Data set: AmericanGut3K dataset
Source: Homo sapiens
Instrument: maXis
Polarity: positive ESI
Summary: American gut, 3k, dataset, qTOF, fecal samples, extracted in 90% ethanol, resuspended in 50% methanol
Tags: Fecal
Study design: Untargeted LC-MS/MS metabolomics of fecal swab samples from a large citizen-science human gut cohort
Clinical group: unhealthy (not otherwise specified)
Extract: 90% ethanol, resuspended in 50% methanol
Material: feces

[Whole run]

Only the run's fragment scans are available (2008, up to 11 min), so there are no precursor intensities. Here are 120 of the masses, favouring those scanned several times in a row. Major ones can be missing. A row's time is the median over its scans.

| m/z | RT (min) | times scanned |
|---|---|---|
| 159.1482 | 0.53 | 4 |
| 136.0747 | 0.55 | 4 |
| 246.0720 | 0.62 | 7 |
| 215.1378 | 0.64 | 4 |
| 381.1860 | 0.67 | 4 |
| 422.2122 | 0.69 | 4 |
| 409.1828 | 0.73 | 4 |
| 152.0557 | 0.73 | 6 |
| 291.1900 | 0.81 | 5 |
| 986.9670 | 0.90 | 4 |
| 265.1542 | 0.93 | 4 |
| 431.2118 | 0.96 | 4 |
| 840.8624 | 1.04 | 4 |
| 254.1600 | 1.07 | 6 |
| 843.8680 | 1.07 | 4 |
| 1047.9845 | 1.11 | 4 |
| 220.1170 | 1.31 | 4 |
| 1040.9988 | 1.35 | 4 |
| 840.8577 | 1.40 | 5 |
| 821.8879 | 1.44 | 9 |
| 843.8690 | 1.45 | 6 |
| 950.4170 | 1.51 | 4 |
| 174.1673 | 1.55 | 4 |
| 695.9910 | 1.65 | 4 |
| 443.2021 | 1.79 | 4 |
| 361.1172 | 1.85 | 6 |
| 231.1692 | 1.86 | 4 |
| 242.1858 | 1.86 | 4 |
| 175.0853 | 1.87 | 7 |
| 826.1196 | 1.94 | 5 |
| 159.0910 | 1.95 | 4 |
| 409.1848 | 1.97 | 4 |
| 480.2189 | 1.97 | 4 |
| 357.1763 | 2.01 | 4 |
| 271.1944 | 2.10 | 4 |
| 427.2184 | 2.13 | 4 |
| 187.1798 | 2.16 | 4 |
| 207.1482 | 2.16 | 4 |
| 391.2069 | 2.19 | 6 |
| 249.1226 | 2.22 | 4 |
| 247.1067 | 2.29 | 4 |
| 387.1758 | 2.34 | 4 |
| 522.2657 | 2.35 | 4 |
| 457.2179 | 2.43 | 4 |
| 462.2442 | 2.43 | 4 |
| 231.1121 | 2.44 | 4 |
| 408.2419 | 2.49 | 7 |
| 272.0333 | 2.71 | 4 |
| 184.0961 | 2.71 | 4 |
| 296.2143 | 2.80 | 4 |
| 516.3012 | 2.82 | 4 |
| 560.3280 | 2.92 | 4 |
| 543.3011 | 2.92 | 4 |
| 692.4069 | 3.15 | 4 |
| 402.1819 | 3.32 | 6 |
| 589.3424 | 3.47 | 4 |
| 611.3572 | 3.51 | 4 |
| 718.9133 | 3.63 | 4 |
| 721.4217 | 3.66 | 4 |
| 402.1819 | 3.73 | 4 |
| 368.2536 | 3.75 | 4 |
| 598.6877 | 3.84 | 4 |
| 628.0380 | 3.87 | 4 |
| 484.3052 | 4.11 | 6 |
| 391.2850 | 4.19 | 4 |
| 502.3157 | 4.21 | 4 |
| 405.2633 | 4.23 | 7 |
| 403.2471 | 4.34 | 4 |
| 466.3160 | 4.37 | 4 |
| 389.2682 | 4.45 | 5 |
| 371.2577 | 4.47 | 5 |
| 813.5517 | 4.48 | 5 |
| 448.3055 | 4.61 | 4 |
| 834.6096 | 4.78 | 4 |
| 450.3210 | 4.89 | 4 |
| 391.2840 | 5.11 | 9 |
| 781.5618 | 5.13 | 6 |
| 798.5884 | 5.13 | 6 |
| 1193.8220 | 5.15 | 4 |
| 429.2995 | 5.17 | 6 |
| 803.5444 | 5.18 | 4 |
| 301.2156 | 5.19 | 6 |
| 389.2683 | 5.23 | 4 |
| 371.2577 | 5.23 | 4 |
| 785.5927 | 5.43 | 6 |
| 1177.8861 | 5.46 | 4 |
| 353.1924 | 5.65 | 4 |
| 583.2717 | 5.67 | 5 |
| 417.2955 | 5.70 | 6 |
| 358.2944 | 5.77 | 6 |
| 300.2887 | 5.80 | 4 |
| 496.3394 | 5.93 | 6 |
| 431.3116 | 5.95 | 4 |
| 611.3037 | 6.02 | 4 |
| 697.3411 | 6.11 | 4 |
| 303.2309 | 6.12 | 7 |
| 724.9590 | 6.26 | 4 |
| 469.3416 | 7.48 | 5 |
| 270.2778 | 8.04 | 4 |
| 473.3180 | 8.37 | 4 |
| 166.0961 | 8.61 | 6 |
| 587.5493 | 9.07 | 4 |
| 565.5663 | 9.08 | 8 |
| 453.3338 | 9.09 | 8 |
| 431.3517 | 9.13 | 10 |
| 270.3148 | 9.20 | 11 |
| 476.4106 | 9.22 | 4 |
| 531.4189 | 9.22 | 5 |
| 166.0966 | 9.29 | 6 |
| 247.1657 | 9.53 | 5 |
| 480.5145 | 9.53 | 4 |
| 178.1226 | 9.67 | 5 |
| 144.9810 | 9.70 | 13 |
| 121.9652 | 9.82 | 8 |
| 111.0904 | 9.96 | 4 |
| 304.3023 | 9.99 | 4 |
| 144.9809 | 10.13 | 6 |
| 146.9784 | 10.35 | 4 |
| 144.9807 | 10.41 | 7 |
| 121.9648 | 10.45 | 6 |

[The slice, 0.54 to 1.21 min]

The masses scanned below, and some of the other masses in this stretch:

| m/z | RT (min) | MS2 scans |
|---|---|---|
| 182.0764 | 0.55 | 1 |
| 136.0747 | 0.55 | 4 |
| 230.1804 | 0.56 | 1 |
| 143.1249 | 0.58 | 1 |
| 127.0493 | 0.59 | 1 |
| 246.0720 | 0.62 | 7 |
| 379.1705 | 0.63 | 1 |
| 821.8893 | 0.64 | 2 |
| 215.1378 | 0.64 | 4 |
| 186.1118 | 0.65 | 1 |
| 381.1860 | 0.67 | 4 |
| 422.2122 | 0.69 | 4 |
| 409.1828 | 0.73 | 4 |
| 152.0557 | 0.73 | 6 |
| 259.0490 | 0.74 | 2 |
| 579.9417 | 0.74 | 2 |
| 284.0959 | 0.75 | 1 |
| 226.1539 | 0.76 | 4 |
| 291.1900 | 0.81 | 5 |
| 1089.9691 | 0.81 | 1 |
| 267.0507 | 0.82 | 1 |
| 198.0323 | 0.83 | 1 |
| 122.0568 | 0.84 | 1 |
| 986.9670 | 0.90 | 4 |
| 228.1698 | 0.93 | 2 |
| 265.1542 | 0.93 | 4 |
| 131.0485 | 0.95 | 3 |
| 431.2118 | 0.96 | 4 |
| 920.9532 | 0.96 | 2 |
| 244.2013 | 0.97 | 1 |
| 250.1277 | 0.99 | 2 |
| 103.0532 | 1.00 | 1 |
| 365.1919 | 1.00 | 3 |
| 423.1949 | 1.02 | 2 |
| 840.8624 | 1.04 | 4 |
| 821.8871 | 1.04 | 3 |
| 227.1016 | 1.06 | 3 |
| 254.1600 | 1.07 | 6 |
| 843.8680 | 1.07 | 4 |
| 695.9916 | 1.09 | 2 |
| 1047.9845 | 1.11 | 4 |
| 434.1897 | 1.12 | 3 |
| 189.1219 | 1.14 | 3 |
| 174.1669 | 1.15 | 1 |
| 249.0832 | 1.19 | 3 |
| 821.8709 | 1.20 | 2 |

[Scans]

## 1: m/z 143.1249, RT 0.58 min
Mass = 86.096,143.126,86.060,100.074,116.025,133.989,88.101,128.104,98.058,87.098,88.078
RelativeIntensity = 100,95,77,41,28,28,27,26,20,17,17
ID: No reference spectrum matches. No formula scored well.

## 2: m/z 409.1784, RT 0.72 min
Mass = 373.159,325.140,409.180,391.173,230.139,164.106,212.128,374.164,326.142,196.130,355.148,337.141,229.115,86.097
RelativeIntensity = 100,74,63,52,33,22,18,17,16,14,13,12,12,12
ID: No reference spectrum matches. No formula scored well. Losses from the precursor: 3 H2O to 355.148, C6H12O6 to 229.115. Fragments with one fitting formula: 86.097 C5H12N+.

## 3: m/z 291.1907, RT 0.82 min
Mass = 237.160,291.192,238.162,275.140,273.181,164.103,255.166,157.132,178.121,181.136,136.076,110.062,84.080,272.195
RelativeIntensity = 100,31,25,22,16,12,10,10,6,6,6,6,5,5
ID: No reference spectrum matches. Formula candidates: C13H27N2O5+, score 0.68. The first would be C13H26N2O5 as [M+H]+. If C13H27N2O5+: fragments: 273.181 C13H25N2O4+, 255.166 C13H23N2O3+, 237.160 C13H21N2O2+, 178.121 C11H16NO+, 157.132 C8H17N2O+, 136.076 C8H10NO+, 84.080 C5H10N+. Losses from the precursor: H2O to 273.181, 3 H2O to 237.160.

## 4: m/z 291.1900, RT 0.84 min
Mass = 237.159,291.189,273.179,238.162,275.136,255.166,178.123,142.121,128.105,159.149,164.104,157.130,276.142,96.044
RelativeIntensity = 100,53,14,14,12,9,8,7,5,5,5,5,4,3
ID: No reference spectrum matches. Formula candidates: C13H27N2O5+, score 0.88. The first would be C13H26N2O5 as [M+H]+. If C13H27N2O5+: fragment formulas: 273.179 C13H25N2O4+, 255.166 C13H23N2O3+, 237.159 C13H21N2O2+, 178.123 C11H16NO+, 159.149 C8H19N2O+, 142.121 C8H16NO+, 128.105 C7H14NO+. Losses from the precursor: H2O to 273.179, 3 H2O to 237.159.

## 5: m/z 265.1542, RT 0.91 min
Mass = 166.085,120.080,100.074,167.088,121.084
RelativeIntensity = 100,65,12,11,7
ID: [M+H]+ of C14H20N2O3; a weak lead is 2-(5-aminopentanoylamino)-3-phenylpropanoic acid, NCCCCC(=O)NC(Cc1ccccc1)C(=O)O or something close to it. (p = 0.52). Likely class: Carboxylic acids and derivatives.
Candidates for C14H20N2O3 [M+H]+, with the chance of each:
- 2-(5-aminopentanoylamino)-3-phenylpropanoic acid, NCCCCC(=O)NC(Cc1ccccc1)C(=O)O (24%)
- 2-(4-aminopentanoylamino)-3-phenylpropanoic acid, CC(N)CCC(=O)NC(Cc1ccccc1)C(=O)O (11%)
- 2-[(4-amino-2-methylbutanoyl)amino]-3-phenylpropanoic acid, CC(CCN)C(=O)NC(Cc1ccccc1)C(=O)O (4%)
- other (61%)
Peak formulas, by exact mass:
- 100.074: C5H10NO+
- 120.080: C8H10N+
- 166.085: C9H12NO2+ (C5H9NO lost)

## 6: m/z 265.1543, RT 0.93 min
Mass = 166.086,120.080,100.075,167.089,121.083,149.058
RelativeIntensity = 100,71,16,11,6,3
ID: [M+H]+ of C14H20N2O3; a weak lead is 2-(5-aminopentanoylamino)-3-phenylpropanoic acid, NCCCCC(=O)NC(Cc1ccccc1)C(=O)O or something close to it. (p = 0.52). Likely class: Carboxylic acids and derivatives.
Candidates for C14H20N2O3 [M+H]+, with the chance of each:
- 2-(5-aminopentanoylamino)-3-phenylpropanoic acid, NCCCCC(=O)NC(Cc1ccccc1)C(=O)O (24%)
- 2-(4-aminopentanoylamino)-3-phenylpropanoic acid, CC(N)CCC(=O)NC(Cc1ccccc1)C(=O)O (11%)
- 2-[(4-amino-2-methylbutanoyl)amino]-3-phenylpropanoic acid, CC(CCN)C(=O)NC(Cc1ccccc1)C(=O)O (4%)
- other (61%)
Peak formulas, by exact mass:
- 100.075: C5H10NO+
- 120.080: C8H10N+
- 166.086: C9H12NO2+ (C5H9NO lost)

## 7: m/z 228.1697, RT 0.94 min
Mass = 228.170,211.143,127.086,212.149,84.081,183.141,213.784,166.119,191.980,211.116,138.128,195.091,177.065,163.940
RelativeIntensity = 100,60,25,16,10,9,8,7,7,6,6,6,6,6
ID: Best ion formula, uncertain: C11H22N3O2+. The call may need more than this one scan. (p = 0.75).
Candidates for C11H21N3O2 [M+H]+, with the chance of each:
- 3-(4-aminobutyl)-6-propan-2-ylpiperazine-2,5-dione, CC(C)C1NC(=O)C(CCCCN)NC1=O (in silico) (13%)
- other (87%)
Peak formulas, by exact mass:
- 84.081: C5H10N+
- 127.086: C6H11N2O+
- 138.128: C9H16N+ (C2H6N2O2 lost)
- 211.143: C11H19N2O2+ (NH3 lost)
- 228.170: C11H22N3O2+ (precursor)

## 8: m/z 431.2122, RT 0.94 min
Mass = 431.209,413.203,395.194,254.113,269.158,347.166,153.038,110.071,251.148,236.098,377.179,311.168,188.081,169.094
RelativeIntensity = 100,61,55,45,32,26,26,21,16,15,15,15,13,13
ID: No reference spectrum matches. No formula scored well. Losses from the precursor: 3 H2O to 377.179, C6H10O5 to 269.158, C6H12O6 to 251.148.

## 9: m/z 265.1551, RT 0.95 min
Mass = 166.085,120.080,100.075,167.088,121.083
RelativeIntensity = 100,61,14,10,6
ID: [M+H]+ of C14H20N2O3; a weak lead is 2-(5-aminopentanoylamino)-3-phenylpropanoic acid, NCCCCC(=O)NC(Cc1ccccc1)C(=O)O or something close to it. (p = 0.52).
Candidates for C14H20N2O3 [M+H]+, with the chance of each:
- 2-(5-aminopentanoylamino)-3-phenylpropanoic acid, NCCCCC(=O)NC(Cc1ccccc1)C(=O)O (24%)
- 2-(4-aminopentanoylamino)-3-phenylpropanoic acid, CC(N)CCC(=O)NC(Cc1ccccc1)C(=O)O (11%)
- 2-[(4-amino-2-methylbutanoyl)amino]-3-phenylpropanoic acid, CC(CCN)C(=O)NC(Cc1ccccc1)C(=O)O (4%)
- other (61%)
Peak formulas, by exact mass:
- 100.075: C5H10NO+
- 120.080: C8H10N+
- 166.085: C9H12NO2+ (C5H9NO lost)

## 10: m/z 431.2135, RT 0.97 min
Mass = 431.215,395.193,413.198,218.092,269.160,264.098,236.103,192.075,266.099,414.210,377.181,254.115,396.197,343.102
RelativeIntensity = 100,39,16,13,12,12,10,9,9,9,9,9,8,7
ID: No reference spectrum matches. No formula scored well. Losses from the precursor: 2 H2O to 395.193, 3 H2O to 377.181, C6H10O5 to 269.160.

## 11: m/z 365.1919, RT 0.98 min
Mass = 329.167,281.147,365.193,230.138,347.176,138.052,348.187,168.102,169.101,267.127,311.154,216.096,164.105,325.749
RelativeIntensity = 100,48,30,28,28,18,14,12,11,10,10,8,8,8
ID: Likely formula C15H28N2O8 ([M+H]+, ion C15H29N2O8+). A better scan would help confirm this. (p = 0.88).
Peak formulas, by exact mass:
- 164.105: C10H14NO+
- 168.102: C9H14NO2+
- 169.101: C13H13+
- 230.138: C11H20NO4+
- 281.147: C14H21N2O4+
- 329.167: C15H25N2O6+ (2 H2O lost)
- 347.176: C15H27N2O7+ (H2O lost)
- 365.193: C15H29N2O8+ (precursor)

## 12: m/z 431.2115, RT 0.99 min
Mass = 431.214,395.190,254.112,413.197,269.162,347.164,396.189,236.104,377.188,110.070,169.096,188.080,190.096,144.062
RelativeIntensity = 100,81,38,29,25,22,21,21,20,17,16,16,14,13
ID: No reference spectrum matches. No formula scored well. Losses from the precursor: H2O to 413.197, 2 H2O to 395.190.

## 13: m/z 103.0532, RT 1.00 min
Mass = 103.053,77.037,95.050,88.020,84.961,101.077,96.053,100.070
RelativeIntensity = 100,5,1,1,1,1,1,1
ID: Best ion formula, uncertain: C8H7+. May be an in-source fragment.

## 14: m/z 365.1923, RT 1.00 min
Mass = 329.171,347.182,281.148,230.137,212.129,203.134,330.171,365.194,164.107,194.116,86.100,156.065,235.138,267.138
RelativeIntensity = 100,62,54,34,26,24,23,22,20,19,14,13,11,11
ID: Likely formula C15H28N2O8 ([M+H]+, ion C15H29N2O8+). A better scan would help confirm this. (p = 0.89).
Peak formulas, by exact mass:
- 156.065: C7H10NO3+
- 164.107: C10H14NO+
- 194.116: C11H16NO2+
- 230.137: C11H20NO4+
- 281.148: C14H21N2O4+
- 329.171: C15H25N2O6+ (2 H2O lost)
- 347.182: C15H27N2O7+ (H2O lost)
- 365.194: C15H29N2O8+ (precursor)

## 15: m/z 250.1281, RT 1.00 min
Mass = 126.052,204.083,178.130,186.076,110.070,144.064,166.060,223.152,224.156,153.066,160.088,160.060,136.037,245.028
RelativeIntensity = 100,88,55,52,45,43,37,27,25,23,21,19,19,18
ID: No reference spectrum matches. No formula scored well.

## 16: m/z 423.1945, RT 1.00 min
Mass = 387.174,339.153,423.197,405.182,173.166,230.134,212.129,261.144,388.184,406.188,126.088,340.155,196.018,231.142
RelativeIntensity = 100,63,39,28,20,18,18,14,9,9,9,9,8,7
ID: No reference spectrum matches. No formula scored well. Losses from the precursor: H2O to 405.182, 2 H2O to 387.174, C6H10O5 to 261.144.

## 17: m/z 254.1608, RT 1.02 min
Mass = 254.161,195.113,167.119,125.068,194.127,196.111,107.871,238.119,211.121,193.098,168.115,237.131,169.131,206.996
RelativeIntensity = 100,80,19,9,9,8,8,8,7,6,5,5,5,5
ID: [M+H]+ of C11H19N5O2; a weak lead is Verpacamide A, NC(N)=NCCCC1NC(=O)C2CCCN2C1=O or something close to it. A better scan would help confirm this. (p = 0.62).
Peak formulas, by exact mass:
- 193.098: C10H13N2O2+ (CH7N3 lost)
- 194.127: C10H16N3O+ (CH4N2O lost)
- 195.113: C10H15N2O2+ (CH5N3 lost)
- 237.131: C11H17N4O2+ (NH3 lost)
- 254.161: C11H20N5O2+ (precursor)

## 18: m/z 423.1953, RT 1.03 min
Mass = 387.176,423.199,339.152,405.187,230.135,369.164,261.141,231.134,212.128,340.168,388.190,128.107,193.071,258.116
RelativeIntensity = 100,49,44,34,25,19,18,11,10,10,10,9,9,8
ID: Best ion formula, uncertain: C17H31N2O10+. (p = 0.60).
Peak formulas, by exact mass:
- 128.107: C7H14NO+
- 193.071: C7H13O6+
- 212.128: C11H18NO3+
- 230.135: C11H20NO4+
- 258.116: C8H20NO8+
- 261.141: C11H21N2O5+
- 339.152: C16H23N2O6+
- 369.164: C17H25N2O7+ (3 H2O lost)
- 387.176: C17H27N2O8+ (2 H2O lost)
- 405.187: C17H29N2O9+ (H2O lost)
- 423.199: C17H31N2O10+ (precursor)

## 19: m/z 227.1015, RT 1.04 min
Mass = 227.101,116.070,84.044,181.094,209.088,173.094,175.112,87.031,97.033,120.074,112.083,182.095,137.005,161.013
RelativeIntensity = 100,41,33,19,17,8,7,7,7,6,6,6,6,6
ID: Likely formula C10H14N2O4 ([M+H]+, ion C10H15N2O4+). A better scan would help confirm this. (p = 0.79).
Peak formulas, by exact mass:
- 84.044: C4H6NO+
- 116.070: C5H10NO2+
- 181.094: C9H13N2O2+ (CH2O2 lost)
- 227.101: C10H15N2O4+ (precursor)

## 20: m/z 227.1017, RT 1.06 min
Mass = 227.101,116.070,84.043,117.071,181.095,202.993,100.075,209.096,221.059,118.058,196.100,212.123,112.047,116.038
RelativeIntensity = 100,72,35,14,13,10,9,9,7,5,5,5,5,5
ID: [M+H]+ of C10H14N2O4; a weak lead is PyroGlu-Pro, O=C1CCC(C(=O)N2CCCC2C(=O)O)N1 or something close to it. (p = 0.50).
Peak formulas, by exact mass:
- 84.043: C4H6NO+
- 100.075: C5H10NO+
- 116.070: C5H10NO2+
- 181.095: C9H13N2O2+ (CH2O2 lost)
- 227.101: C10H15N2O4+ (precursor)

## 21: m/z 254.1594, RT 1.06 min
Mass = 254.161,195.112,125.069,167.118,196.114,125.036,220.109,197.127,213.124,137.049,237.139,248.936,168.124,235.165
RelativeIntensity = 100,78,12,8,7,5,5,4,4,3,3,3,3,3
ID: [M+H]+ of C11H19N5O2; a weak lead is Verpacamide A, NC(N)=NCCCC1NC(=O)C2CCCN2C1=O or something close to it. (p = 0.62). Likely class: Carboxylic acids and derivatives. A better scan would help confirm this.
Peak formulas, by exact mass:
- 167.118: C9H15N2O+ (C2H5N3O lost)
- 195.112: C10H15N2O2+ (CH5N3 lost)
- 197.127: C10H17N2O2+ (CH3N3 lost)
- 254.161: C11H20N5O2+ (precursor)

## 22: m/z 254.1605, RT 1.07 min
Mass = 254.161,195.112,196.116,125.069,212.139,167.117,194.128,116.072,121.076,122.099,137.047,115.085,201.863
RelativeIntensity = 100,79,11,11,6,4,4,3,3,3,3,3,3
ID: [M+H]+ of C11H19N5O2; a weak lead is Verpacamide A, NC(N)=NCCCC1NC(=O)C2CCCN2C1=O or something close to it. (p = 0.56).
Peak formulas, by exact mass:
- 167.117: C9H15N2O+ (C2H5N3O lost)
- 194.128: C10H16N3O+ (CH4N2O lost)
- 195.112: C10H15N2O2+ (CH5N3 lost)
- 212.139: C10H18N3O2+ (CH2N2 lost)
- 254.161: C11H20N5O2+ (precursor)

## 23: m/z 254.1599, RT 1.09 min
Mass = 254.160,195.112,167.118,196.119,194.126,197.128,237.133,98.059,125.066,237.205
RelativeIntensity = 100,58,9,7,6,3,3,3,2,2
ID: [M+H]+ of C11H19N5O2; a weak lead is Verpacamide A, NC(N)=NCCCC1NC(=O)C2CCCN2C1=O or something close to it. (p = 0.64).
Peak formulas, by exact mass:
- 98.059: C5H8NO+
- 167.118: C9H15N2O+ (C2H5N3O lost)
- 194.126: C10H16N3O+ (CH4N2O lost)
- 195.112: C10H15N2O2+ (CH5N3 lost)
- 196.119: C8H14N5O+ (C3H6O lost)
- 197.128: C10H17N2O2+ (CH3N3 lost)
- 237.133: C11H17N4O2+ (NH3 lost)
- 254.160: C11H20N5O2+ (precursor)

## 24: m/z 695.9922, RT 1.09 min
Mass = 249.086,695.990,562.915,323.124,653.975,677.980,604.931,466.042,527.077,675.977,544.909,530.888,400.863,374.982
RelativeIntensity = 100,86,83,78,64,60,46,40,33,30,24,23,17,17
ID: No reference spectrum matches. No formula scored well. Losses from the precursor: H2O to 677.980, C2H2O to 653.975, C3H9NO2 to 604.931.

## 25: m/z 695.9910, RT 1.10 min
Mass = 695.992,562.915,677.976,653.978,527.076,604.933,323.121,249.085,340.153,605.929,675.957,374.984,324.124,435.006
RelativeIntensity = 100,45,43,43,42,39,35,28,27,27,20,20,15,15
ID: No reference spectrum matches. No formula scored well. Losses from the precursor: H2O to 677.976, C2H2O to 653.978.

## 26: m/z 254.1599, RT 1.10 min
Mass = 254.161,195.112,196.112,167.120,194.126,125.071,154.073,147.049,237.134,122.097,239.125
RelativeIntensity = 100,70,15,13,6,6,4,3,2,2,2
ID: [M+H]+ of C11H19N5O2; a weak lead is Verpacamide A, NC(N)=NCCCC1NC(=O)C2CCCN2C1=O or something close to it. (p = 0.66).
Peak formulas, by exact mass:
- 125.071: C6H9N2O+
- 194.126: C10H16N3O+ (CH4N2O lost)
- 195.112: C10H15N2O2+ (CH5N3 lost)
- 254.161: C11H20N5O2+ (precursor)

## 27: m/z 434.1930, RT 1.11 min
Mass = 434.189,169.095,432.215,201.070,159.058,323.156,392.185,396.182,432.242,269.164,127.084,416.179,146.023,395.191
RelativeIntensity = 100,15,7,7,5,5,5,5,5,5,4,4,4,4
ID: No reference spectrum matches. No formula scored well. Losses from the precursor: H2O to 416.179.

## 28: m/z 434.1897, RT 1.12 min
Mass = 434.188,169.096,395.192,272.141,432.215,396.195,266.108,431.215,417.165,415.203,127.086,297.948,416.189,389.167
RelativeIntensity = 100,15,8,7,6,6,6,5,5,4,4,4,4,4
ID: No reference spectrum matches. No formula scored well. Losses from the precursor: CH3NO to 389.167.

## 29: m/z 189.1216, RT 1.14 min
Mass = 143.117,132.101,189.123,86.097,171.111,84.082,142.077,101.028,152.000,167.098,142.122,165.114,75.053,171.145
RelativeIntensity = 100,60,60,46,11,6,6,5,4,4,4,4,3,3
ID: Likely formula C8H16N2O3 ([M+H]+, ion C8H17N2O3+). (p = 0.87).
Candidates for C8H16N2O3 [M+H]+, with the chance of each:
- Gly-Ile, CCC(C)C(NC(=O)CN)C(=O)O (14%)
- Gly-Leu, CC(C)CC(NC(=O)CN)C(=O)O (7%)
- other (79%)
Peak formulas, by exact mass:
- 84.082: C5H10N+
- 86.097: C5H12N+
- 132.101: C6H14NO2+ (C2H3NO lost)
- 143.117: C7H15N2O+ (CH2O2 lost)
- 171.111: C8H15N2O2+ (H2O lost)
- 189.123: C8H17N2O3+ (precursor)

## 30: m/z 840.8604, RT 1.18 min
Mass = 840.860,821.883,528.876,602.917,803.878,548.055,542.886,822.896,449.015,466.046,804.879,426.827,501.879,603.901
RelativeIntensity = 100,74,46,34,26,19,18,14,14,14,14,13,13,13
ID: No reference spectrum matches. No formula scored well. Losses from the precursor: HCl to 804.879.

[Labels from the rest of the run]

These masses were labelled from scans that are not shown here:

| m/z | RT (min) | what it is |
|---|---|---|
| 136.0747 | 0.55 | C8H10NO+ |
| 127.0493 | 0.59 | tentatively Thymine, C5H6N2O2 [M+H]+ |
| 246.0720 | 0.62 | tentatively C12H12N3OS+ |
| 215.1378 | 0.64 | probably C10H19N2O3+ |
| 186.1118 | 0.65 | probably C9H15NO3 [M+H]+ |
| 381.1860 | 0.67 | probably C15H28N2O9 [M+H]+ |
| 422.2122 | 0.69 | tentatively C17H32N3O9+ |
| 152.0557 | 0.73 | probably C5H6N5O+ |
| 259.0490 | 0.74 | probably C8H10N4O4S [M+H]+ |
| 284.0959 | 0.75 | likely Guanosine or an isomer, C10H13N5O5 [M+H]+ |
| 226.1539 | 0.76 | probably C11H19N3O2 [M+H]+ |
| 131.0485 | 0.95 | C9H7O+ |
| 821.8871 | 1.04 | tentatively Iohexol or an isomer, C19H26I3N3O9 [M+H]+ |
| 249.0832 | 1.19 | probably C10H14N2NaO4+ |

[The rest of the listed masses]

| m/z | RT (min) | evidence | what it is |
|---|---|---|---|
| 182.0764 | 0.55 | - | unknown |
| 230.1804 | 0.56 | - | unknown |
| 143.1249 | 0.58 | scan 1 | unknown |
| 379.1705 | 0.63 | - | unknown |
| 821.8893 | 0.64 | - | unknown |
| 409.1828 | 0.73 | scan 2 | unknown |
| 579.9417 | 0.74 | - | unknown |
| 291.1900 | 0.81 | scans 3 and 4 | unknown |
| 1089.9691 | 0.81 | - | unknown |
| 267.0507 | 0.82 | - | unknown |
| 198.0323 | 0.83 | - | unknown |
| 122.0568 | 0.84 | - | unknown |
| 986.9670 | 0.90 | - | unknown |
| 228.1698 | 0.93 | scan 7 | tentatively C11H22N3O2+ |
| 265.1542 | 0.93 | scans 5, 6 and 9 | tentatively 2-(5-aminopentanoylamino)-3-phenylpropanoic acid or an isomer, C14H20N2O3 [M+H]+ |
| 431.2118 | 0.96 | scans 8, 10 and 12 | unknown |
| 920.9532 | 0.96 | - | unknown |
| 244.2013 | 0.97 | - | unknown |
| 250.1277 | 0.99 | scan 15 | unknown |
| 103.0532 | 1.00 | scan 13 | tentatively C8H7+ |
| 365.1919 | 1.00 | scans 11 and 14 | probably C15H28N2O8 [M+H]+ |
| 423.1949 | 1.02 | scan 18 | tentatively C17H31N2O10+ |
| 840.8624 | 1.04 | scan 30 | unknown |
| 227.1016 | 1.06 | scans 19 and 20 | tentatively PyroGlu-Pro or an isomer, C10H14N2O4 [M+H]+ |
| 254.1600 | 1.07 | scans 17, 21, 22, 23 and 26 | tentatively Verpacamide A or an isomer, C11H19N5O2 [M+H]+ |
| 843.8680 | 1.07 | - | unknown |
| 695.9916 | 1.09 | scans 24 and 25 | unknown |
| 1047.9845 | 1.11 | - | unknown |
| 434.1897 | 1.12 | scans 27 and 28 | unknown |
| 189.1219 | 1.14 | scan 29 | probably C8H16N2O3 [M+H]+ |
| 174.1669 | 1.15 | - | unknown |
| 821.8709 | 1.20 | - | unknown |